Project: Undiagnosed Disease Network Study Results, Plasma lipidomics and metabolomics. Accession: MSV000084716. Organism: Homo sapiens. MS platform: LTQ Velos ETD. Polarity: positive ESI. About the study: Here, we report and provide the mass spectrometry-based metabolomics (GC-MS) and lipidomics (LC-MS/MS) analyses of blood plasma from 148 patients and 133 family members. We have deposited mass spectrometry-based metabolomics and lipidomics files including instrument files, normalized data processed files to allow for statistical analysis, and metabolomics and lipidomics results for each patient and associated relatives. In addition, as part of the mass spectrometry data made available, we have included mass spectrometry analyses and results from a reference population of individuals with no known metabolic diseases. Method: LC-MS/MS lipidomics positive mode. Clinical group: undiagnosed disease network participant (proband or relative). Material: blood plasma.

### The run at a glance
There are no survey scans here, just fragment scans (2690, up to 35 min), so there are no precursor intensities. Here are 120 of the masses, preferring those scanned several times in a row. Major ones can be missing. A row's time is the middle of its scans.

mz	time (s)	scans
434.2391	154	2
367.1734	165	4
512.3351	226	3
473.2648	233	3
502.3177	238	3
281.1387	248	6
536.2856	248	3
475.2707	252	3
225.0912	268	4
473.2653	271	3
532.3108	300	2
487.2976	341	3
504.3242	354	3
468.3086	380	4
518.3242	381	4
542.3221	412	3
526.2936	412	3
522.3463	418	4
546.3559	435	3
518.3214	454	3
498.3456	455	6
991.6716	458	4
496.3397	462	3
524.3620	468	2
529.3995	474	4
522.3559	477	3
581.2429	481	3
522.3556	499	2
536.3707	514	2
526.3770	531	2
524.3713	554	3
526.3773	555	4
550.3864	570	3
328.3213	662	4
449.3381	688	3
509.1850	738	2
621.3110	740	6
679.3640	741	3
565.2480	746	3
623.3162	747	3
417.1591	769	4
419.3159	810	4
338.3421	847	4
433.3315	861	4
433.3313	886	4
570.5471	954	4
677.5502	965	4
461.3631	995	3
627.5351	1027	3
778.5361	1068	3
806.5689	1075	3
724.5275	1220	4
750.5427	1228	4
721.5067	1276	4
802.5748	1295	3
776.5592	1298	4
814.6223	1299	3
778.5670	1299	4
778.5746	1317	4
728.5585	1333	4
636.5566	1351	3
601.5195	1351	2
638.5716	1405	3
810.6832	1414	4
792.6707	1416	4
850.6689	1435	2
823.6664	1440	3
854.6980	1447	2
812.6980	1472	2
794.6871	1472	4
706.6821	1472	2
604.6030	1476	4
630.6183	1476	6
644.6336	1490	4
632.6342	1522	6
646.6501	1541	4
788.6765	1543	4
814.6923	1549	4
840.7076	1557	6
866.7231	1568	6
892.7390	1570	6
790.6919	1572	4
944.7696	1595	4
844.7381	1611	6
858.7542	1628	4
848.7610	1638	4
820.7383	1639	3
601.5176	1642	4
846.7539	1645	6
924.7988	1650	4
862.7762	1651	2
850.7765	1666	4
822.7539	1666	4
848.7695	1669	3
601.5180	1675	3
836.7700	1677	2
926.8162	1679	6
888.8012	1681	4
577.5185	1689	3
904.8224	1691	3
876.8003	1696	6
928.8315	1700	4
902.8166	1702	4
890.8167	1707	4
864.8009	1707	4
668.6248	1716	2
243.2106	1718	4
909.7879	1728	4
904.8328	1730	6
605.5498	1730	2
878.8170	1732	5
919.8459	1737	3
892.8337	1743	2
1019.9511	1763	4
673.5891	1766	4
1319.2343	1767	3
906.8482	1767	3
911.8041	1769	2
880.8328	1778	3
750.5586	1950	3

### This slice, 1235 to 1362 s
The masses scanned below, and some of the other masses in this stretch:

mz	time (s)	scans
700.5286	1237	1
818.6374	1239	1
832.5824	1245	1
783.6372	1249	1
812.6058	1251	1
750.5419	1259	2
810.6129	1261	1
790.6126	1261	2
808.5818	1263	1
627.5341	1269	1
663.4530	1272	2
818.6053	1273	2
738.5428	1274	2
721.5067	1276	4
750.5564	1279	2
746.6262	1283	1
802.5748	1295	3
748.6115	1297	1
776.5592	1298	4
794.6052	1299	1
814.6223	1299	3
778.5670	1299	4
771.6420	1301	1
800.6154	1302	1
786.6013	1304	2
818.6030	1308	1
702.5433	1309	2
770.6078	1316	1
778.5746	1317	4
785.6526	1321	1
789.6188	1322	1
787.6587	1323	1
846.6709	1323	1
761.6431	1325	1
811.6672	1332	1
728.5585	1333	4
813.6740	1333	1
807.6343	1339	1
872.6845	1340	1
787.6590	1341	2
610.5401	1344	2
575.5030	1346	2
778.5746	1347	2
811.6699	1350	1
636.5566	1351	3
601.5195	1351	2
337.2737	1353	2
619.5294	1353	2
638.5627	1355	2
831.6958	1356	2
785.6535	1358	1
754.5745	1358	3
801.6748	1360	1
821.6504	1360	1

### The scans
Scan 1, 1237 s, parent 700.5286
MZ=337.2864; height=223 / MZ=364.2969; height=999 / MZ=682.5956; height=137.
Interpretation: Likely the lipid PE 34:1 (C39H76NO8P, [M+H-H2O]+). This scan alone may not settle the call. Estimated probability 0.71.
Fragment ions:
- 337.2864: C18H42O3P+
- 364.2969: C19H43NO3P+

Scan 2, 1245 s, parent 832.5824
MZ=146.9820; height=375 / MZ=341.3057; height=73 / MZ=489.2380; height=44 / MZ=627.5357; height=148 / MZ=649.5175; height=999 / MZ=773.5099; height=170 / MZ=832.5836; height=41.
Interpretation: A weak lead: PC 38:4, C46H84NO8P, [M+Na]+. Estimated probability 0.50.
Fragment ions:
- 146.9820: C2H5NaO4P+
- 341.3057: C21H41O3+
- 489.2380: C25H39NaO6P+
- 627.5357: C41H71O4+
- 773.5099: C43H75NaO8P+ loss of C3H9N
- 832.5836: precursor

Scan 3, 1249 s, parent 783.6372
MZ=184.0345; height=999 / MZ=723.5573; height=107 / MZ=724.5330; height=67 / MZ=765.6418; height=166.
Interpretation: Composition C45H88N2O6P+; not identified further. This scan alone may not settle the call. Much of the strong signal is not assigned to this ion.

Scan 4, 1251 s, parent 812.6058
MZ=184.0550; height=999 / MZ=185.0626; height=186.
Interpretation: Tentative composition C46H85NO8P+. The selected precursor is its M+2 isotope peak.

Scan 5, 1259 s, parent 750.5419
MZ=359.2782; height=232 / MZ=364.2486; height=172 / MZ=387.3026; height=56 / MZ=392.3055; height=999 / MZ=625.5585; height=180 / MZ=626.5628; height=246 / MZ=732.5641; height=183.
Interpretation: A weak lead: PE 38:4, C43H78NO8P, [M+H-H2O]+. Estimated probability 0.68.
Fragment ions:
- 364.2486: C21H34NO4+
- 387.3026: C22H44O3P+

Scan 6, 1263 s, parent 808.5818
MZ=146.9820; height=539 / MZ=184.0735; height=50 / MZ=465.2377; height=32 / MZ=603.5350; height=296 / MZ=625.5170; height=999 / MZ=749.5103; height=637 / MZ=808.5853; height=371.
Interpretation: Composition C44H84NNaO8P+; not identified further. Estimated probability 0.95. Class: Glycerophospholipids.
Fragment ions:
- 146.9820: C2H5NaO4P+
- 603.5350: C39H71O4+
- 749.5103: C41H75NaO8P+ loss of C3H9N
- 808.5853: precursor

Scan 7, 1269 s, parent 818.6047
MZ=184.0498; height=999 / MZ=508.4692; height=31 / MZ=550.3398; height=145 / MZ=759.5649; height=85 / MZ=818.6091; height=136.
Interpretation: Tentative composition C48H85NO7P+. This scan alone may not settle the call. Estimated probability 0.79.

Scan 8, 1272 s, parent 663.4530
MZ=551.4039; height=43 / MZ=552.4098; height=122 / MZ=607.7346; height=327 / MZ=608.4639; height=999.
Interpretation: Composition C42H64O4P+; not identified further. This scan alone may not settle the call. Much of the strong signal is not assigned to this ion.

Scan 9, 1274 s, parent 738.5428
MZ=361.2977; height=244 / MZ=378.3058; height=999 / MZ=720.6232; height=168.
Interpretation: Composition C42H77NO7P+; not identified further. Estimated probability 0.98. Class: Glycerophospholipids. This scan alone may not settle the call.
Fragment ions:
- 361.2977: C23H39NO2+•

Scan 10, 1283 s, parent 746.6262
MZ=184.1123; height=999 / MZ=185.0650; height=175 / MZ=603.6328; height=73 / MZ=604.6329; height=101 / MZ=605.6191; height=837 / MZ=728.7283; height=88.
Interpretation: Tentative composition C42H86N2O6P+. The selected precursor is its M+1 isotope peak.

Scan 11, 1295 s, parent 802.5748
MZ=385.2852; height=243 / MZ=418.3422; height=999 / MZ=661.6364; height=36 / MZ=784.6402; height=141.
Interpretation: Composition C47H81NO7P+; not identified further. This scan alone may not settle the call.

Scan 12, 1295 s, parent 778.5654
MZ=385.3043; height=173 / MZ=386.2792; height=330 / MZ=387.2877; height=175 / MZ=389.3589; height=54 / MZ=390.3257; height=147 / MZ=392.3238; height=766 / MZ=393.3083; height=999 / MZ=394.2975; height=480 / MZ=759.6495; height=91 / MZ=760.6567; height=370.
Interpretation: Tentative composition C45H79NO7P+. The selected precursor is its M+2 isotope peak.

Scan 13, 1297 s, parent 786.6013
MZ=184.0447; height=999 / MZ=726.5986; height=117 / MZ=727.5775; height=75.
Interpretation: Tentative composition C44H85NO8P+.

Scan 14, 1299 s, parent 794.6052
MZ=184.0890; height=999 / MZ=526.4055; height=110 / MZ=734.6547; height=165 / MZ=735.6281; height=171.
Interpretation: C46H85NO7P+; most likely C46H84NO7P as [M+H]+. No structure assigned. Estimated probability 0.79. Class: Glycerophospholipids. This scan alone may not settle the call.

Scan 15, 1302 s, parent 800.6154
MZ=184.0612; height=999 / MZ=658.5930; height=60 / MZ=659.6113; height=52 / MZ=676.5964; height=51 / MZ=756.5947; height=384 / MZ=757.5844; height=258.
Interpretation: C45H87NO8P+; most likely C45H86NO8P as [M+H]+. No structure assigned. Estimated probability 0.88. Class: Glycerophospholipids. This scan alone may not settle the call.
Fragment ions:
- 184.0612: C8H10NO4+
- 659.6113: C40H84O4P+

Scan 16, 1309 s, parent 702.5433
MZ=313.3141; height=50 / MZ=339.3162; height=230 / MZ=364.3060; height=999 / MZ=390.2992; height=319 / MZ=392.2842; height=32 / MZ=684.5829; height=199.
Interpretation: Tentative composition C39H77NO7P+. This scan alone may not settle the call.

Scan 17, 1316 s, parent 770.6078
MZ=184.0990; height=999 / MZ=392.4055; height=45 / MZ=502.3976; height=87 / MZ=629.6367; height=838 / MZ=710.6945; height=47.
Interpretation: Tentative composition C44H85NO7P+. This scan alone may not settle the call. Much of the strong signal is not assigned to this ion.

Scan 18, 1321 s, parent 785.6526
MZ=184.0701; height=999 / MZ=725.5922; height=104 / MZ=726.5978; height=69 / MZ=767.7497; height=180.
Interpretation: Composition C45H90N2O6P+; not identified further.

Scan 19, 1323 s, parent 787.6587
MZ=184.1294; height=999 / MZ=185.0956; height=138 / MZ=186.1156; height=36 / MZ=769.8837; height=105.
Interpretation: Tentative composition C45H90N2O6P+. The selected precursor is its M+2 isotope peak.

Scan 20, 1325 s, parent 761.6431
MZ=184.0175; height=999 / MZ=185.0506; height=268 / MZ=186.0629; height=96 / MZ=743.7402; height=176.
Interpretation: Tentative composition C43H88N2O6P+. The selected precursor is its M+2 isotope peak.

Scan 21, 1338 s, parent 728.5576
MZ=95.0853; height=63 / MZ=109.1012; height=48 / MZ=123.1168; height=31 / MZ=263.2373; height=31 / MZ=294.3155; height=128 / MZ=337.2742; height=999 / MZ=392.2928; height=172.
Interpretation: Composition C41H79NO7P+; not identified further. Estimated probability 1.00. Class: Glycerophospholipids.
Fragment ions:
- 95.0853: C7H11+
- 109.1012: C8H13+
- 294.3155: C20H40N+
- 337.2742: C21H37O3+
- 392.2928: C20H43NO4P+

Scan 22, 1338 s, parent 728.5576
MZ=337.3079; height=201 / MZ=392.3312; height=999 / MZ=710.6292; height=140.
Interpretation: Composition C41H79NO7P+; not identified further. Estimated probability 0.91. Class: Glycerophospholipids. This scan alone may not settle the call.
Fragment ions:
- 392.3312: C28H42N+

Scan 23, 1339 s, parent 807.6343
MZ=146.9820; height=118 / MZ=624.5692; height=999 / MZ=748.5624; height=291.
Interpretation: A weak lead: SM 40:2;O2, C45H89N2O6P, [M+Na]+. Estimated probability 0.51.
Fragment ions:
- 146.9820: C2H5NaO4P+
- 624.5692: C40H75NNaO2+
- 748.5624: C42H80NNaO6P+ loss of C3H9N

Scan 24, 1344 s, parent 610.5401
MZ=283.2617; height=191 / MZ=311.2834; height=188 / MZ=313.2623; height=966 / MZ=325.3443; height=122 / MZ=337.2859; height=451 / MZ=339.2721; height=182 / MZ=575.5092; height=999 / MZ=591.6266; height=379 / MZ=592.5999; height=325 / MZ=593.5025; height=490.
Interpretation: Tentative composition C37H72NO5+.

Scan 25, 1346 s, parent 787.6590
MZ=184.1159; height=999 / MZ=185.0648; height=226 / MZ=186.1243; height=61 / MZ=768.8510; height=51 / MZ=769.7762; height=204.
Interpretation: Tentative composition C45H90N2O6P+. The selected precursor is its M+2 isotope peak.

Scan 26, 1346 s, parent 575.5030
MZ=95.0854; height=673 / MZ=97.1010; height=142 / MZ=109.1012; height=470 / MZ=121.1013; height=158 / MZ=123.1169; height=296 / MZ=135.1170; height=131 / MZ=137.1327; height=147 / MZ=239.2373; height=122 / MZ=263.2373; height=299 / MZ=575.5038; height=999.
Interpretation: Composition C37H67O4+; not identified further. Estimated probability 0.99. Class: Glycerolipids.
Fragment ions:
- 95.0854: C7H11+
- 97.1010: C7H13+
- 109.1012: C8H13+
- 121.1013: C9H13+
- 123.1169: C9H15+
- 135.1170: C10H15+
- 137.1327: C10H17+
- 239.2373: C16H31O+
- 263.2373: C18H31O+
- 575.5038: precursor

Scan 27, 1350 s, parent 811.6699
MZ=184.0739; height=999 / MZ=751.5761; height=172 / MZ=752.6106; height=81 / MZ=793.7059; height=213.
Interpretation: C47H92N2O6P+; most likely C47H91N2O6P as [M+H]+. No structure assigned. This scan alone may not settle the call. Estimated probability 0.74.
Fragment ions:
- 184.0739: C5H15NO4P+

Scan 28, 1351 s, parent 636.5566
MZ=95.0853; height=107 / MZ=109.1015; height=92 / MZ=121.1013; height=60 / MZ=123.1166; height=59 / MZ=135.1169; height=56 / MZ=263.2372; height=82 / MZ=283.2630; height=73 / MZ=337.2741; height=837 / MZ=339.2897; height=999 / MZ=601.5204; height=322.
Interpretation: Lipid: DG 18:1_18:2 (C39H70O5, [M+NH4]+). Double-bond positions are not determined.
Fragment ions:
- 95.0853: C7H11+
- 109.1015: C8H13+
- 121.1013: C9H13+
- 123.1166: C9H15+
- 135.1169: C10H15+
- 263.2372: C18H31O+
- 283.2630: C18H35O2+
- 337.2741: C21H37O3+
- 339.2897: C21H39O3+
- 601.5204: C39H69O4+ loss of H2O + NH3

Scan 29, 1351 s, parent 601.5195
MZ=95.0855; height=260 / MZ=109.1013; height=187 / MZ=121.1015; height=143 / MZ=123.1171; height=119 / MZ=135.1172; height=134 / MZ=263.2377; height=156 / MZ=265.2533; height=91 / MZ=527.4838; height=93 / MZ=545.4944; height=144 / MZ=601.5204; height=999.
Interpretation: Comes out with scan 28, and the two masses fit one molecule, C39H70O5, as [M+NH4]+ there and [M+H-H2O]+ here. The ion is then C39H69O4+.
Fragment ions:
- 95.0855: C7H11+
- 109.1013: C8H13+
- 121.1015: C9H13+
- 123.1171: C9H15+
- 135.1172: C10H15+
- 263.2377: C18H31O+
- 265.2533: C18H33O+
- 527.4838: C36H63O2+ loss of C3H6O2
- 545.4944: C36H65O3+ loss of C3H4O
- 601.5204: precursor

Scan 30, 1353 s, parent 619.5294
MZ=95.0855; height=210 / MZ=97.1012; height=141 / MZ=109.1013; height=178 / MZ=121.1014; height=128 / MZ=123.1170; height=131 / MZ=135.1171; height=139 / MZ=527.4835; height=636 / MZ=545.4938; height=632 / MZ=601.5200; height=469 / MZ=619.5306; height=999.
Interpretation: Appears at about the same time as scan 28, and together they fit one molecule, C39H70O5, as [M+NH4]+ there and [M+H]+ here. So this ion is probably C39H71O5+.
Fragment ions:
- 95.0855: C7H11+
- 97.1012: C7H13+
- 109.1013: C8H13+
- 121.1014: C9H13+
- 123.1170: C9H15+
- 135.1171: C10H15+
- 527.4835: C36H63O2+ loss of C3H8O3
- 545.4938: C36H65O3+ loss of C3H6O2
- 601.5200: C39H69O4+ loss of H2O
- 619.5306: precursor

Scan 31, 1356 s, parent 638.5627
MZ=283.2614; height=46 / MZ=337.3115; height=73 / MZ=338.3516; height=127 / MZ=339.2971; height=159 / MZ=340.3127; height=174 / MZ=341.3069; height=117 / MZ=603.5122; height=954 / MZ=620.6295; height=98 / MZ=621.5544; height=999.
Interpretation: Tentative composition C39H74NO5+. The selected precursor is its M+2 isotope peak.

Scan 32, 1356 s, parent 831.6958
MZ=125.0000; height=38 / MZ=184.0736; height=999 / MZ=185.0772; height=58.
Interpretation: C47H96N2O7P+; most likely C47H95N2O7P as [M+H]+. No structure assigned. Estimated probability 0.85.
Fragment ions:
- 184.0736: C5H15NO4P+

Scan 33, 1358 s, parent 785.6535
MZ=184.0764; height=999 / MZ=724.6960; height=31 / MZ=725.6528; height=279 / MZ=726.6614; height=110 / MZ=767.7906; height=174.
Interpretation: A weak lead: SM 40:2;O2, C45H89N2O6P, [M+H]+. Estimated probability 0.66.
Fragment ions:
- 184.0764: C12H10NO+

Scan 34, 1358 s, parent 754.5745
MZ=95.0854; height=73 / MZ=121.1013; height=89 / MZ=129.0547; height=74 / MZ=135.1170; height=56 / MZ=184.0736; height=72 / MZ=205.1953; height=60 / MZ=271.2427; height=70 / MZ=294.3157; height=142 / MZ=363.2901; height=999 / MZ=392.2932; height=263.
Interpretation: Composition C43H81NO7P+; not identified further. Estimated probability 1.00. Class: Glycerophospholipids.
Fragment ions:
- 95.0854: C7H11+
- 121.1013: C9H13+
- 129.0547: C6H9O3+
- 135.1170: C10H15+
- 184.0736: C5H15NO4P+
- 205.1953: C15H25+
- 271.2427: C20H31+
- 294.3157: C20H40N+
- 363.2901: C23H39O3+
- 392.2932: C20H43NO4P+

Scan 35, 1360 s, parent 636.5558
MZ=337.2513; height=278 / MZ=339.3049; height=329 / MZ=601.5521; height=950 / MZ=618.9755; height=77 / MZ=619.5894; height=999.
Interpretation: Reads as inorganic or metal-containing ion. Estimated probability 0.80.

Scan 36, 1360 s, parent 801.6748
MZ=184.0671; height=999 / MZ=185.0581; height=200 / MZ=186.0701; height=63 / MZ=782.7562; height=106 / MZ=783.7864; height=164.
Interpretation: Tentative composition C46H92N2O6P+. The selected precursor is its M+2 isotope peak.

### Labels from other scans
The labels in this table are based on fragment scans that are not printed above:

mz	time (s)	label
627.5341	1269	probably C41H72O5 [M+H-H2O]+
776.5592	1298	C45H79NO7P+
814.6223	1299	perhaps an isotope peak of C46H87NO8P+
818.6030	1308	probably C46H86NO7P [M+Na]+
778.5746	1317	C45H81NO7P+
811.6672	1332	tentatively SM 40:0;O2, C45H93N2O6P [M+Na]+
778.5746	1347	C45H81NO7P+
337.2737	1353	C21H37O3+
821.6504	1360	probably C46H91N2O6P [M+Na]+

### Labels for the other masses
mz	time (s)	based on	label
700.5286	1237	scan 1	likely PE 34:1, C39H76NO8P [M+H-H2O]+
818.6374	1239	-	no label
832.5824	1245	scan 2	tentatively PC 38:4, C46H84NO8P [M+Na]+
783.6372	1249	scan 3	probably C45H88N2O6P+ (the spectrum may be mixed)
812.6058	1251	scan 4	perhaps an isotope peak of C46H85NO8P+
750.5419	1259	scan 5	tentatively PE 38:4, C43H78NO8P [M+H-H2O]+
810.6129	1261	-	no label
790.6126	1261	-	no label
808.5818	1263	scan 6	C44H84NNaO8P+
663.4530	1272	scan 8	probably C42H64O4P+ (the spectrum may be mixed)
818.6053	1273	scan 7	tentatively C48H85NO7P+
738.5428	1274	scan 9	probably C42H77NO7P+
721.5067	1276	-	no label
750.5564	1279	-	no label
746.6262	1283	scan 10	perhaps an isotope peak of C42H86N2O6P+
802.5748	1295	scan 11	probably C47H81NO7P+
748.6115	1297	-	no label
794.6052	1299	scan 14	probably C46H84NO7P [M+H]+
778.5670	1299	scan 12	perhaps an isotope peak of C45H79NO7P+
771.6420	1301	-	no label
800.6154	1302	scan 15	probably C45H86NO8P [M+H]+
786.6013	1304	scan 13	tentatively C44H85NO8P+
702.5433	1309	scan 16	tentatively C39H77NO7P+
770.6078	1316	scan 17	tentatively C44H85NO7P+ (the spectrum may be mixed)
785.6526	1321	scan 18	probably C45H90N2O6P+
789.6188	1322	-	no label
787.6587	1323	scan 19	perhaps an isotope peak of C45H90N2O6P+
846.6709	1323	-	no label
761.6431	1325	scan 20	perhaps an isotope peak of C43H88N2O6P+
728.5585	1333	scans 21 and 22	C41H79NO7P+
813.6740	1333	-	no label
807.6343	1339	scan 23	tentatively SM 40:2;O2, C45H89N2O6P [M+Na]+
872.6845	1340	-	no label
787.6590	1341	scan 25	perhaps an isotope peak of C45H90N2O6P+
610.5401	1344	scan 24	tentatively C37H72NO5+
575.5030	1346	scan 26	C37H67O4+
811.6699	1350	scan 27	probably C47H91N2O6P [M+H]+
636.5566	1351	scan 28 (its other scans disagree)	DG 18:1_18:2, C39H70O5 [M+NH4]+
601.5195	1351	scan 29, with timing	probably [M+H-H2O]+ of the molecule that gives 636.5566 (DG 18:1_18:2)
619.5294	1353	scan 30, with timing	probably [M+H]+ of the molecule that gives 636.5566 (DG 18:1_18:2)
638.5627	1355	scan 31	perhaps an isotope peak of C39H74NO5+
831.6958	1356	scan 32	probably C47H95N2O7P [M+H]+
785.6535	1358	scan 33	tentatively SM 40:2;O2, C45H89N2O6P [M+H]+
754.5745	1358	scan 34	C43H81NO7P+
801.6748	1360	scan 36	perhaps an isotope peak of C46H92N2O6P+

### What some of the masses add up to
- At 1351 s, 3 masses probably come from one molecule, DG 18:1_18:2 (C39H70O5): 636.5566 [M+NH4]+, 619.5294 [M+H]+ and 601.5195 [M+H-H2O]+.